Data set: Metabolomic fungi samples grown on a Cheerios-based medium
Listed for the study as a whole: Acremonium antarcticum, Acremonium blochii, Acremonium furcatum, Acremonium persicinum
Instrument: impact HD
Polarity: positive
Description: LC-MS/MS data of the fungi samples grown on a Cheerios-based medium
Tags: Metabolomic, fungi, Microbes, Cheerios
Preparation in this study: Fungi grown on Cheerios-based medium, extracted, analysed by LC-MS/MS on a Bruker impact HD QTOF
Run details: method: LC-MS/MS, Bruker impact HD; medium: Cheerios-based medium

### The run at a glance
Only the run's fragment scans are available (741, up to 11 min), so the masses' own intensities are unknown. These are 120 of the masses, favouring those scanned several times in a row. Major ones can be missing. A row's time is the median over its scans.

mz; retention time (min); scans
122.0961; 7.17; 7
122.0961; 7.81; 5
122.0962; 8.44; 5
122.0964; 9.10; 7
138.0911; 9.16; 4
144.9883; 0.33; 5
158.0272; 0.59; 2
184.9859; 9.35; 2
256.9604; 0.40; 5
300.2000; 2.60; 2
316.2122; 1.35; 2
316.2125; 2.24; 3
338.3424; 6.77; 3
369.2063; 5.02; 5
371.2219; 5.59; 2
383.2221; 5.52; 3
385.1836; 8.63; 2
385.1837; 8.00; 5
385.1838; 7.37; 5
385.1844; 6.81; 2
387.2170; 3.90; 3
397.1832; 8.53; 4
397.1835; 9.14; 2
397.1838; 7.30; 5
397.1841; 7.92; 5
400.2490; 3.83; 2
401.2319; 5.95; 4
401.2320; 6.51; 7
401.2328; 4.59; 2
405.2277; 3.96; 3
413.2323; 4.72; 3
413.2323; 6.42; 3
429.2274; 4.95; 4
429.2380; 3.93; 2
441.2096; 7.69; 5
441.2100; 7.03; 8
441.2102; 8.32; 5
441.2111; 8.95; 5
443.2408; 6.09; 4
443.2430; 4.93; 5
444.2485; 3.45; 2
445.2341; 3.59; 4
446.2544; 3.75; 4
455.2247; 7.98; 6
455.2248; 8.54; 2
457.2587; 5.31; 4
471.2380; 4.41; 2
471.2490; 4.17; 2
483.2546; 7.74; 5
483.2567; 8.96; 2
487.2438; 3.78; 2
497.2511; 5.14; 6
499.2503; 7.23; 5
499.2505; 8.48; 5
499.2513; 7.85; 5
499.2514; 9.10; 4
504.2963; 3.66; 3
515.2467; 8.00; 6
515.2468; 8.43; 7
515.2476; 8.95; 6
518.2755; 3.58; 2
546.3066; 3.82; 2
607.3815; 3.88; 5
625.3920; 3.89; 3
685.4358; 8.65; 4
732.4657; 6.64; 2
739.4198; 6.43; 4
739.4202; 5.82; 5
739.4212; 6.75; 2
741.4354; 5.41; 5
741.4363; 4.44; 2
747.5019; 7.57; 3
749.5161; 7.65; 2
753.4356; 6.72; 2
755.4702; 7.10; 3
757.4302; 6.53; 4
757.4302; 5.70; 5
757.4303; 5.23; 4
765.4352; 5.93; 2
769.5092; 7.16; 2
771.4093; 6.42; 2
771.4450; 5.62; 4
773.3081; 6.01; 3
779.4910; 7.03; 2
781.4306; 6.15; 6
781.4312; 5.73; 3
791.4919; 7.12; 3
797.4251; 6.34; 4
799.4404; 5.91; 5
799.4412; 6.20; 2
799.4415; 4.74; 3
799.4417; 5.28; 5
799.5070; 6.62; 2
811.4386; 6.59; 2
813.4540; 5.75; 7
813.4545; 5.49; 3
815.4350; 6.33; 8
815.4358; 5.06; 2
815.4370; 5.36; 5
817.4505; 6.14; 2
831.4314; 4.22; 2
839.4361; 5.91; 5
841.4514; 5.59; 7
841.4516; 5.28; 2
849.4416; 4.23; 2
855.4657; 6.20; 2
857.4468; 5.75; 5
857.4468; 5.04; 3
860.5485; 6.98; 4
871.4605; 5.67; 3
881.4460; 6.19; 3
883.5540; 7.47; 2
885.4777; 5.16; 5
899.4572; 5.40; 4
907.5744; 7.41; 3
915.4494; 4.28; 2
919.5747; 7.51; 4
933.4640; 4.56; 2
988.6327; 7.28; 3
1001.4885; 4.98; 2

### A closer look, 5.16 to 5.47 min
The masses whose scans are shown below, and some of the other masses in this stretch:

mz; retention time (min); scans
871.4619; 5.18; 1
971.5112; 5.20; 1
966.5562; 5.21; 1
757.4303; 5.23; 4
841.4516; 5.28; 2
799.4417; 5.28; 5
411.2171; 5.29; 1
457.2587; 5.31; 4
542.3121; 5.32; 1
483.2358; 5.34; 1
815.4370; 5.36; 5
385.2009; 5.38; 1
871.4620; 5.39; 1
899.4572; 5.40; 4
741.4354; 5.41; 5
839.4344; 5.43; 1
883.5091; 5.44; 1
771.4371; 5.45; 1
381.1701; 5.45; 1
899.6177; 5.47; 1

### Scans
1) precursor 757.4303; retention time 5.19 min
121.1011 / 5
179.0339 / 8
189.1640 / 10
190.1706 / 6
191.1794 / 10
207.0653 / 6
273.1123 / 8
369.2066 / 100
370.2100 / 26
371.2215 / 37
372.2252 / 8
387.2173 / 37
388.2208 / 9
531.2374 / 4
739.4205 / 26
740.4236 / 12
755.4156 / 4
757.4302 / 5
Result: Likely formula C46H60O9 ([M+H]+, ion C46H61O9+). (p = 0.93).
Peaks:
121.1011: C9H13+
179.0339: C9H7O4+
189.1640: C14H21+
191.1794: C14H23+
207.0653: C11H11O4+
273.1123: C16H17O4+
369.2066: C23H29O4+
371.2215: C23H31O4+
387.2173: C23H31O5+
531.2374: C32H35O7+
739.4205: C46H59O8+ (loss of H2O)
757.4302: precursor

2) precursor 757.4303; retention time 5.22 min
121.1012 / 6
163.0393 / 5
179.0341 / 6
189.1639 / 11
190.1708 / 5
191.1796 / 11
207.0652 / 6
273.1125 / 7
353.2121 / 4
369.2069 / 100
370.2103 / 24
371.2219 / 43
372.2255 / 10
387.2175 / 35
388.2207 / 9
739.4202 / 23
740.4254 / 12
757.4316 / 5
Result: Likely formula C46H60O9 ([M+H]+, ion C46H61O9+). (p = 0.93).
Peaks:
121.1012: C9H13+
163.0393: C9H7O3+
179.0341: C9H7O4+
189.1639: C14H21+
191.1796: C14H23+
207.0652: C11H11O4+
273.1125: C16H17O4+
353.2121: C23H29O3+
369.2069: C23H29O4+
371.2219: C23H31O4+
387.2175: C23H31O5+
739.4202: C46H59O8+ (loss of H2O)
757.4316: precursor

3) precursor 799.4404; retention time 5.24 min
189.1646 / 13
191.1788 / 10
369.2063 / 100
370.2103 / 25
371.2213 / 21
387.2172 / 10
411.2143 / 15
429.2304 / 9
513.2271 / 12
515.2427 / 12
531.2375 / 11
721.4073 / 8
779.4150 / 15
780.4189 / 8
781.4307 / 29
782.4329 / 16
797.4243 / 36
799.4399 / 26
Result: Likely formula C48H62O10 ([M+H]+, ion C48H63O10+). (p = 0.87).
Peaks:
189.1646: C14H21+
191.1788: C14H23+
369.2063: C23H29O4+
371.2213: C23H31O4+
387.2172: C23H31O5+
411.2143: C25H31O5+
429.2304: C25H33O6+
513.2271: C32H33O6+
515.2427: C32H35O6+
531.2375: C32H35O7+
721.4073: C46H57O7+ (loss of C2H6O3)
781.4307: C48H61O9+ (loss of H2O)
799.4399: precursor

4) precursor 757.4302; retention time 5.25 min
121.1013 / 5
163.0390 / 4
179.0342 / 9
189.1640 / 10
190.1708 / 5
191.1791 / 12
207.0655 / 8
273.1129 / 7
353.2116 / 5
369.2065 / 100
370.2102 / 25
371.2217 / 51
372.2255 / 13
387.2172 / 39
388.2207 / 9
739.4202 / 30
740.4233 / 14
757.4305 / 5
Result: Likely formula C46H60O9 ([M+H]+, ion C46H61O9+). (p = 0.93).
Peaks:
121.1013: C9H13+
163.0390: C9H7O3+
179.0342: C9H7O4+
189.1640: C14H21+
191.1791: C14H23+
207.0655: C11H11O4+
273.1129: C16H17O4+
353.2116: C23H29O3+
369.2065: C23H29O4+
371.2217: C23H31O4+
387.2172: C23H31O5+
739.4202: C46H59O8+ (loss of H2O)
757.4305: precursor

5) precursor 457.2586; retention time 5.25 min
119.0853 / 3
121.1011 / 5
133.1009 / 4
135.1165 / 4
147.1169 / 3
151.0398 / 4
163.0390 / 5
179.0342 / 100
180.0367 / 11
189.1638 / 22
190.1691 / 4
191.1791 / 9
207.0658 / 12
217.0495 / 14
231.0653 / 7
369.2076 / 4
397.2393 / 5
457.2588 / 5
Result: Tentative composition C27H37O6+. (p = 0.78).
Peaks:
121.1011: C9H13+
163.0390: C9H7O3+
179.0342: C9H7O4+
189.1638: C14H21+
191.1791: C14H23+
207.0658: C11H11O4+
217.0495: C12H9O4+
231.0653: C13H11O4+
397.2393: C25H33O4+ (loss of C2H4O2)
457.2588: precursor

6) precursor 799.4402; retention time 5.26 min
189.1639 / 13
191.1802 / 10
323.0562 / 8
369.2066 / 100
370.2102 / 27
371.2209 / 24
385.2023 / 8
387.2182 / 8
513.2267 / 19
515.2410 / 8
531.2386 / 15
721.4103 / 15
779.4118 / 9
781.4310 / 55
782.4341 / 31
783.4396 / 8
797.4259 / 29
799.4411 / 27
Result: Ion formula C48H63O10+; adduct and structure open. (p = 0.91).
Peaks:
189.1639: C14H21+
191.1802: C14H23+
323.0562: C18H11O6+
369.2066: C23H29O4+
371.2209: C23H31O4+
385.2023: C23H29O5+
387.2182: C23H31O5+
513.2267: C32H33O6+
515.2410: C32H35O6+
531.2386: C32H35O7+
721.4103: C46H57O7+ (loss of C2H6O3)
781.4310: C48H61O9+ (loss of H2O)
799.4411: precursor

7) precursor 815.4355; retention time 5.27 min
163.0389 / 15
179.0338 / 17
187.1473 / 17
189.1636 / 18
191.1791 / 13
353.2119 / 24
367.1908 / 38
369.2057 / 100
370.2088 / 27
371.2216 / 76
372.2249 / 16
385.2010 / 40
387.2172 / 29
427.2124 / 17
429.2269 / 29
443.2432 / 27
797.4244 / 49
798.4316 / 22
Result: Likely formula C48H62O11 ([M+H]+, ion C48H63O11+). (p = 0.75).
Peaks:
163.0389: C9H7O3+
179.0338: C9H7O4+
187.1473: C14H19+
189.1636: C14H21+
191.1791: C14H23+
353.2119: C23H29O3+
367.1908: C23H27O4+
369.2057: C23H29O4+
371.2216: C23H31O4+
385.2010: C23H29O5+
387.2172: C23H31O5+
427.2124: C25H31O6+
429.2269: C25H33O6+
443.2432: C26H35O6+
797.4244: C48H61O10+ (loss of H2O)

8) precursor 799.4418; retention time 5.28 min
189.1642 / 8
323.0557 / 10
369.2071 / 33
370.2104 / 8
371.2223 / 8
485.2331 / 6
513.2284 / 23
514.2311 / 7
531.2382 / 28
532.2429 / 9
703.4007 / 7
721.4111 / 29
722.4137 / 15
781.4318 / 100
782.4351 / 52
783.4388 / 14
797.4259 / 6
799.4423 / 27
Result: Ion formula C48H63O10+; adduct and structure open. (p = 0.91).
Peaks:
189.1642: C14H21+
323.0557: C18H11O6+
369.2071: C23H29O4+
371.2223: C23H31O4+
485.2331: C31H33O5+
513.2284: C32H33O6+
531.2382: C32H35O7+
703.4007: C46H55O6+
721.4111: C46H57O7+ (loss of C2H6O3)
781.4318: C48H61O9+ (loss of H2O)
799.4423: precursor

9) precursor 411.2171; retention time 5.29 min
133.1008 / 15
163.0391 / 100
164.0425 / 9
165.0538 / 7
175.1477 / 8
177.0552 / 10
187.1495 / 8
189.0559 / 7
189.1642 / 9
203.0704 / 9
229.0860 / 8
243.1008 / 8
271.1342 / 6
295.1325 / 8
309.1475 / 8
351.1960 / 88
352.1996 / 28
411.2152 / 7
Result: Ion formula C25H31O5+; adduct and structure open. (p = 1.00).
Peaks:
133.1008: C10H13+
163.0391: C9H7O3+
165.0538: C9H9O3+
175.1477: C13H19+
177.0552: C10H9O3+
187.1495: C14H19+
189.0559: C11H9O3+
189.1642: C14H21+
203.0704: C12H11O3+
229.0860: C14H13O3+
243.1008: C15H15O3+
271.1342: C17H19O3+
295.1325: C19H19O3+
309.1475: C20H21O3+
351.1960: C23H27O3+ (loss of C2H4O2)
411.2152: precursor

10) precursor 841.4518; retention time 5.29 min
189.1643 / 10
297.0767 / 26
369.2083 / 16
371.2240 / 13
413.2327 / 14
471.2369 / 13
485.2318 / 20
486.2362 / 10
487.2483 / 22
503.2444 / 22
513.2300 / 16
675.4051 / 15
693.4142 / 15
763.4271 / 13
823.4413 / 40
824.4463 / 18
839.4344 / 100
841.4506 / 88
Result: Neutral losses: H2O to 823.4413.

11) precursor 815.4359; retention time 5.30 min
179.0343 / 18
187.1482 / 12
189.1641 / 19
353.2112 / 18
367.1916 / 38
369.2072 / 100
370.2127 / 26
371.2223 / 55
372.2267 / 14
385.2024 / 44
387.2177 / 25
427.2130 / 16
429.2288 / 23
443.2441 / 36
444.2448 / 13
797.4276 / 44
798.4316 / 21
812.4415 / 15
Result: Likely formula C48H62O11 ([M+H]+, ion C48H63O11+). (p = 0.75).
Peaks:
179.0343: C9H7O4+
187.1482: C14H19+
189.1641: C14H21+
353.2112: C23H29O3+
367.1916: C23H27O4+
369.2072: C23H29O4+
371.2223: C23H31O4+
385.2024: C23H29O5+
387.2177: C23H31O5+
427.2130: C25H31O6+
429.2288: C25H33O6+
443.2441: C26H35O6+
797.4276: C48H61O10+ (loss of H2O)

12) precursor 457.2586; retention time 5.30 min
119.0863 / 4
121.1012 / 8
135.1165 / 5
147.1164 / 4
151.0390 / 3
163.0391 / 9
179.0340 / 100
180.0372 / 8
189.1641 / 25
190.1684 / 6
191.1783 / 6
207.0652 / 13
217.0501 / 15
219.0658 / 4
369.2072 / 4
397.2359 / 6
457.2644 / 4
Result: Tentative composition C27H37O6+. (p = 0.78).
Peaks:
121.1012: C9H13+
135.1165: C10H15+
163.0391: C9H7O3+
179.0340: C9H7O4+
189.1641: C14H21+
191.1783: C14H23+
207.0652: C11H11O4+
217.0501: C12H9O4+
397.2359: C25H33O4+ (loss of C2H4O2)

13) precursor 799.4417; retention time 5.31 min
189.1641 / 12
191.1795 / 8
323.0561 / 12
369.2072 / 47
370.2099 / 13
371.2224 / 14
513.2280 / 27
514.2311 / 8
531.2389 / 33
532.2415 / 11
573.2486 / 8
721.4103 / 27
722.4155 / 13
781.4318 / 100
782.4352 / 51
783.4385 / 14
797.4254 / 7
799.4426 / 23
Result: Ion formula C48H63O10+; adduct and structure open. (p = 0.91).
Peaks:
189.1641: C14H21+
191.1795: C14H23+
323.0561: C18H11O6+
369.2072: C23H29O4+
371.2224: C23H31O4+
513.2280: C32H33O6+
531.2389: C32H35O7+
573.2486: C34H37O8+
721.4103: C46H57O7+ (loss of C2H6O3)
781.4318: C48H61O9+ (loss of H2O)
799.4426: precursor

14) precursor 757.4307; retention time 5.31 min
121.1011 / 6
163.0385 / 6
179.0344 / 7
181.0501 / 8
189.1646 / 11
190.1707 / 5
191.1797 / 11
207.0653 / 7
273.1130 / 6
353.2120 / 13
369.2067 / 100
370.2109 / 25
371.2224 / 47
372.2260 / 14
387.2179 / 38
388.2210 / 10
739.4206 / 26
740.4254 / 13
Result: Likely formula C46H60O9 ([M+H]+, ion C46H61O9+). (p = 0.93).
Peaks:
121.1011: C9H13+
163.0385: C9H7O3+
179.0344: C9H7O4+
181.0501: C9H9O4+
189.1646: C14H21+
191.1797: C14H23+
207.0653: C11H11O4+
273.1130: C16H17O4+
353.2120: C23H29O3+
369.2067: C23H29O4+
371.2224: C23H31O4+
387.2179: C23H31O5+
739.4206: C46H59O8+ (loss of H2O)

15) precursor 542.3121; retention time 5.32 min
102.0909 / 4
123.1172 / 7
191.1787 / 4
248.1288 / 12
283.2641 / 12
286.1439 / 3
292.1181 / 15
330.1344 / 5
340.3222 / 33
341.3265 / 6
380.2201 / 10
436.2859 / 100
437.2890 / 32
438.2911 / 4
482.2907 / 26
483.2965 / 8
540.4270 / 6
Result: Tentative composition C31H44NO7+. (p = 0.83).
Peaks:
123.1172: C9H15+
191.1787: C14H23+
248.1288: C14H18NO3+
283.2641: C18H35O2+
292.1181: C15H18NO5+
330.1344: C18H20NO5+
380.2201: C24H30NO3+
436.2859: C28H38NO3+
482.2907: C29H40NO5+ (loss of C2H4O2)

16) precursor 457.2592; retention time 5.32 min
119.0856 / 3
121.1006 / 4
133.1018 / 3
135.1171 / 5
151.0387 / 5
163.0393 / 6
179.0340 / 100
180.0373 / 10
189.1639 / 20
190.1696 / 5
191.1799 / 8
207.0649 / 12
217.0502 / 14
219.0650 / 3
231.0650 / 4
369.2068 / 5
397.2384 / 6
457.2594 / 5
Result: Tentative composition C27H37O6+. (p = 0.78).
Peaks:
135.1171: C10H15+
151.0387: C8H7O3+
163.0393: C9H7O3+
179.0340: C9H7O4+
189.1639: C14H21+
191.1799: C14H23+
207.0649: C11H11O4+
217.0502: C12H9O4+
369.2068: C23H29O4+ (loss of C4H8O2)
397.2384: C25H33O4+ (loss of C2H4O2)
457.2594: precursor

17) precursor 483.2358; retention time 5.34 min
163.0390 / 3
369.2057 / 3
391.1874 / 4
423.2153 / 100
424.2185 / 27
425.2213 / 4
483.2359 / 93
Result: Likely formula C26H36O7 ([M+Na]+, ion C26H36NaO7+). (p = 0.91).
Peaks:
423.2153: C24H32NaO5+ (loss of C2H4O2)
483.2359: precursor

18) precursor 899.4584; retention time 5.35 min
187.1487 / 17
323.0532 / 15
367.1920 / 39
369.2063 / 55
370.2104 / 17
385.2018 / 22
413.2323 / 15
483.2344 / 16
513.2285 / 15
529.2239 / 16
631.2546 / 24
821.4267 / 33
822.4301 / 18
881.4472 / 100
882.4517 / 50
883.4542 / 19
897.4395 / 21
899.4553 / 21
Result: Likely formula C52H66O13 ([M+H]+, ion C52H67O13+). (p = 0.83).
Peaks:
187.1487: C14H19+
323.0532: C18H11O6+
367.1920: C23H27O4+
369.2063: C23H29O4+
385.2018: C23H29O5+
413.2323: C25H33O5+
513.2285: C32H33O6+
631.2546: C36H39O10+
821.4267: C50H61O10+ (loss of C2H6O3)
881.4472: C52H65O12+ (loss of H2O)
899.4553: precursor

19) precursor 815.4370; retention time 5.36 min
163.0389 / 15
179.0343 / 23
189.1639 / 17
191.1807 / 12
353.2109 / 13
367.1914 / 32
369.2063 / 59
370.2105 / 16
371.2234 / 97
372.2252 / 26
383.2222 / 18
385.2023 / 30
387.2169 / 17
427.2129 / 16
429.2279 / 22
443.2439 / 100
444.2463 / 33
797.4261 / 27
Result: Likely formula C48H62O11 ([M+H]+, ion C48H63O11+). (p = 0.74).
Peaks:
163.0389: C9H7O3+
179.0343: C9H7O4+
189.1639: C14H21+
191.1807: C14H23+
353.2109: C23H29O3+
367.1914: C23H27O4+
369.2063: C23H29O4+
371.2234: C23H31O4+
383.2222: C24H31O4+
385.2023: C23H29O5+
387.2169: C23H31O5+
427.2129: C25H31O6+
429.2279: C25H33O6+
443.2439: C26H35O6+
797.4261: C48H61O10+ (loss of H2O)

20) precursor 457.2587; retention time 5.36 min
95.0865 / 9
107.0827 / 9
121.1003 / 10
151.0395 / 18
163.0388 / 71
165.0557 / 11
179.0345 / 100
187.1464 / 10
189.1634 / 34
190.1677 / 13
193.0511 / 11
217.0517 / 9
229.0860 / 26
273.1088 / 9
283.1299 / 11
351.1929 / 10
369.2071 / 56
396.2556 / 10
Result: Ion formula C27H37O6+; adduct and structure open. (p = 0.90).
Peaks:
95.0865: C7H11+
121.1003: C9H13+
151.0395: C8H7O3+
163.0388: C9H7O3+
165.0557: C9H9O3+
179.0345: C9H7O4+
189.1634: C14H21+
193.0511: C10H9O4+
229.0860: C14H13O3+
351.1929: C23H27O3+
369.2071: C23H29O4+ (loss of C4H8O2)

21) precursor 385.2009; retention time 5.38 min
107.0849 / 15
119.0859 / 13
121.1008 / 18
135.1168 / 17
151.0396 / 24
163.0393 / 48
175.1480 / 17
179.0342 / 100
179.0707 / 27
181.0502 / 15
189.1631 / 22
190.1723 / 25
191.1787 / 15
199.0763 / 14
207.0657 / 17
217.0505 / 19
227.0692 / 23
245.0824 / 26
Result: Likely formula C23H28O5 ([M+H]+, ion C23H29O5+). (p = 0.84).
Peaks:
107.0849: C8H11+
119.0859: C9H11+
121.1008: C9H13+
135.1168: C10H15+
151.0396: C8H7O3+
163.0393: C9H7O3+
175.1480: C13H19+
179.0342: C9H7O4+
179.0707: C10H11O3+
181.0502: C9H9O4+
189.1631: C14H21+
191.1787: C14H23+
199.0763: C13H11O2+
207.0657: C11H11O4+
217.0505: C12H9O4+
227.0692: C14H11O3+
245.0824: C14H13O4+

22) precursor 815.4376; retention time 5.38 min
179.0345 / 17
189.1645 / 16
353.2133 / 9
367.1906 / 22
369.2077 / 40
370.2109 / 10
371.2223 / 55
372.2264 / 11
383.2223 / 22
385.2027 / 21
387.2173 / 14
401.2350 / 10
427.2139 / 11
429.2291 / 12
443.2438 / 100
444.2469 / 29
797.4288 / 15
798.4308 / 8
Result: Likely formula C48H62O11 ([M+H]+, ion C48H63O11+). (p = 0.73).
Peaks:
179.0345: C9H7O4+
189.1645: C14H21+
353.2133: C23H29O3+
367.1906: C23H27O4+
369.2077: C23H29O4+
371.2223: C23H31O4+
383.2223: C24H31O4+
385.2027: C23H29O5+
387.2173: C23H31O5+
429.2291: C25H33O6+
443.2438: C26H35O6+
797.4288: C48H61O10+ (loss of H2O)

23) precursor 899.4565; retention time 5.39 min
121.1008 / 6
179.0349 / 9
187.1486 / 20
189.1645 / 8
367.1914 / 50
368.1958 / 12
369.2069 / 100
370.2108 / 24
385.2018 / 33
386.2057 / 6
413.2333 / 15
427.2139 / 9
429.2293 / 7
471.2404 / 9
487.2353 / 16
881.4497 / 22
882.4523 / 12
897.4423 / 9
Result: Likely formula C52H66O13 ([M+H]+, ion C52H67O13+). (p = 0.71).
Peaks:
121.1008: C9H13+
179.0349: C9H7O4+
187.1486: C14H19+
189.1645: C14H21+
367.1914: C23H27O4+
369.2069: C23H29O4+
385.2018: C23H29O5+
413.2333: C25H33O5+
429.2293: C25H33O6+
881.4497: C52H65O12+ (loss of H2O)

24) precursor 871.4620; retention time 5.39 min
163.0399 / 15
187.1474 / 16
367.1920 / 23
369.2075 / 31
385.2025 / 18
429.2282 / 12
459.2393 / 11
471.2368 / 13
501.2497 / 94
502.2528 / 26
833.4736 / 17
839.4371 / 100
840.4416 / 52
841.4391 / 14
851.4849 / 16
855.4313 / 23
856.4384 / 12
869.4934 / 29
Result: Neutral losses: CH4O to 839.4371.

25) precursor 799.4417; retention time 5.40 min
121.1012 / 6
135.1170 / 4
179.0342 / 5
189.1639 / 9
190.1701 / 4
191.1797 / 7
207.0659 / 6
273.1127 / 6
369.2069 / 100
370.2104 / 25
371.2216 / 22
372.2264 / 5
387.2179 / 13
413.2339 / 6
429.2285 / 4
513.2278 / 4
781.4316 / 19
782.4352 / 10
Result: Likely formula C48H62O10 ([M+H]+, ion C48H63O10+). (p = 0.89).
Peaks:
121.1012: C9H13+
135.1170: C10H15+
179.0342: C9H7O4+
189.1639: C14H21+
191.1797: C14H23+
207.0659: C11H11O4+
273.1127: C16H17O4+
369.2069: C23H29O4+
371.2216: C23H31O4+
387.2179: C23H31O5+
413.2339: C25H33O5+
429.2285: C25H33O6+
781.4316: C48H61O9+ (loss of H2O)

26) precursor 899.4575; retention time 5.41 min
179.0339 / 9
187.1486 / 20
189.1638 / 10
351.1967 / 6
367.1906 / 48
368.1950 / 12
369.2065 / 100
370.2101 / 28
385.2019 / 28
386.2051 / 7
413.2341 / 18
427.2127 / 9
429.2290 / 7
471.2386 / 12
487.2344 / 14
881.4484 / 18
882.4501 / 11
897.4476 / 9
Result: Likely formula C52H66O13 ([M+H]+, ion C52H67O13+). (p = 0.71).
Peaks:
179.0339: C9H7O4+
187.1486: C14H19+
189.1638: C14H21+
351.1967: C23H27O3+
367.1906: C23H27O4+
369.2065: C23H29O4+
385.2019: C23H29O5+
413.2341: C25H33O5+
427.2127: C25H31O6+
429.2290: C25H33O6+
471.2386: C27H35O7+
487.2344: C27H35O8+
881.4484: C52H65O12+ (loss of H2O)

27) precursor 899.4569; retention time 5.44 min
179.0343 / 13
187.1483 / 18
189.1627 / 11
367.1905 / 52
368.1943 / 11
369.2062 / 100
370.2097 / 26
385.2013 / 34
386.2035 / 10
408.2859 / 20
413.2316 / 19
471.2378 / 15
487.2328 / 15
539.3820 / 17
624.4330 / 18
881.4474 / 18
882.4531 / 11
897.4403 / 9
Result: Tentative composition C52H67O13+. (p = 0.76).
Peaks:
179.0343: C9H7O4+
187.1483: C14H19+
189.1627: C14H21+
367.1905: C23H27O4+
369.2062: C23H29O4+
385.2013: C23H29O5+
413.2316: C25H33O5+
471.2378: C27H35O7+
487.2328: C27H35O8+
881.4474: C52H65O12+ (loss of H2O)

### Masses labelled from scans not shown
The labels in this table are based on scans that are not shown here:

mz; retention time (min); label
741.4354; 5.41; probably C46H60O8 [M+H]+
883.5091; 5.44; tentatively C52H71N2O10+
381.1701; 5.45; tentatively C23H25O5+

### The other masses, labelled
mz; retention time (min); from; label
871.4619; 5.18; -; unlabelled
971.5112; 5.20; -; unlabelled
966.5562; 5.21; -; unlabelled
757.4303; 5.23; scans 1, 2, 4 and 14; probably C46H60O9 [M+H]+
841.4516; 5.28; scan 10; unlabelled
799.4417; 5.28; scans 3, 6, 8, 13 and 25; probably C48H62O10 [M+H]+
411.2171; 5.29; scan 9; C25H31O5+
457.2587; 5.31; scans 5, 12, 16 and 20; tentatively C27H37O6+
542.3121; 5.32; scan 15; tentatively C31H44NO7+
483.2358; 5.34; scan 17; probably C26H36O7 [M+Na]+
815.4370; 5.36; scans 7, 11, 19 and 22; probably C48H62O11 [M+H]+
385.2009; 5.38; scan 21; probably C23H28O5 [M+H]+
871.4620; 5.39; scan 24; unlabelled
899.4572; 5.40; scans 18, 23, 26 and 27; probably C52H66O13 [M+H]+
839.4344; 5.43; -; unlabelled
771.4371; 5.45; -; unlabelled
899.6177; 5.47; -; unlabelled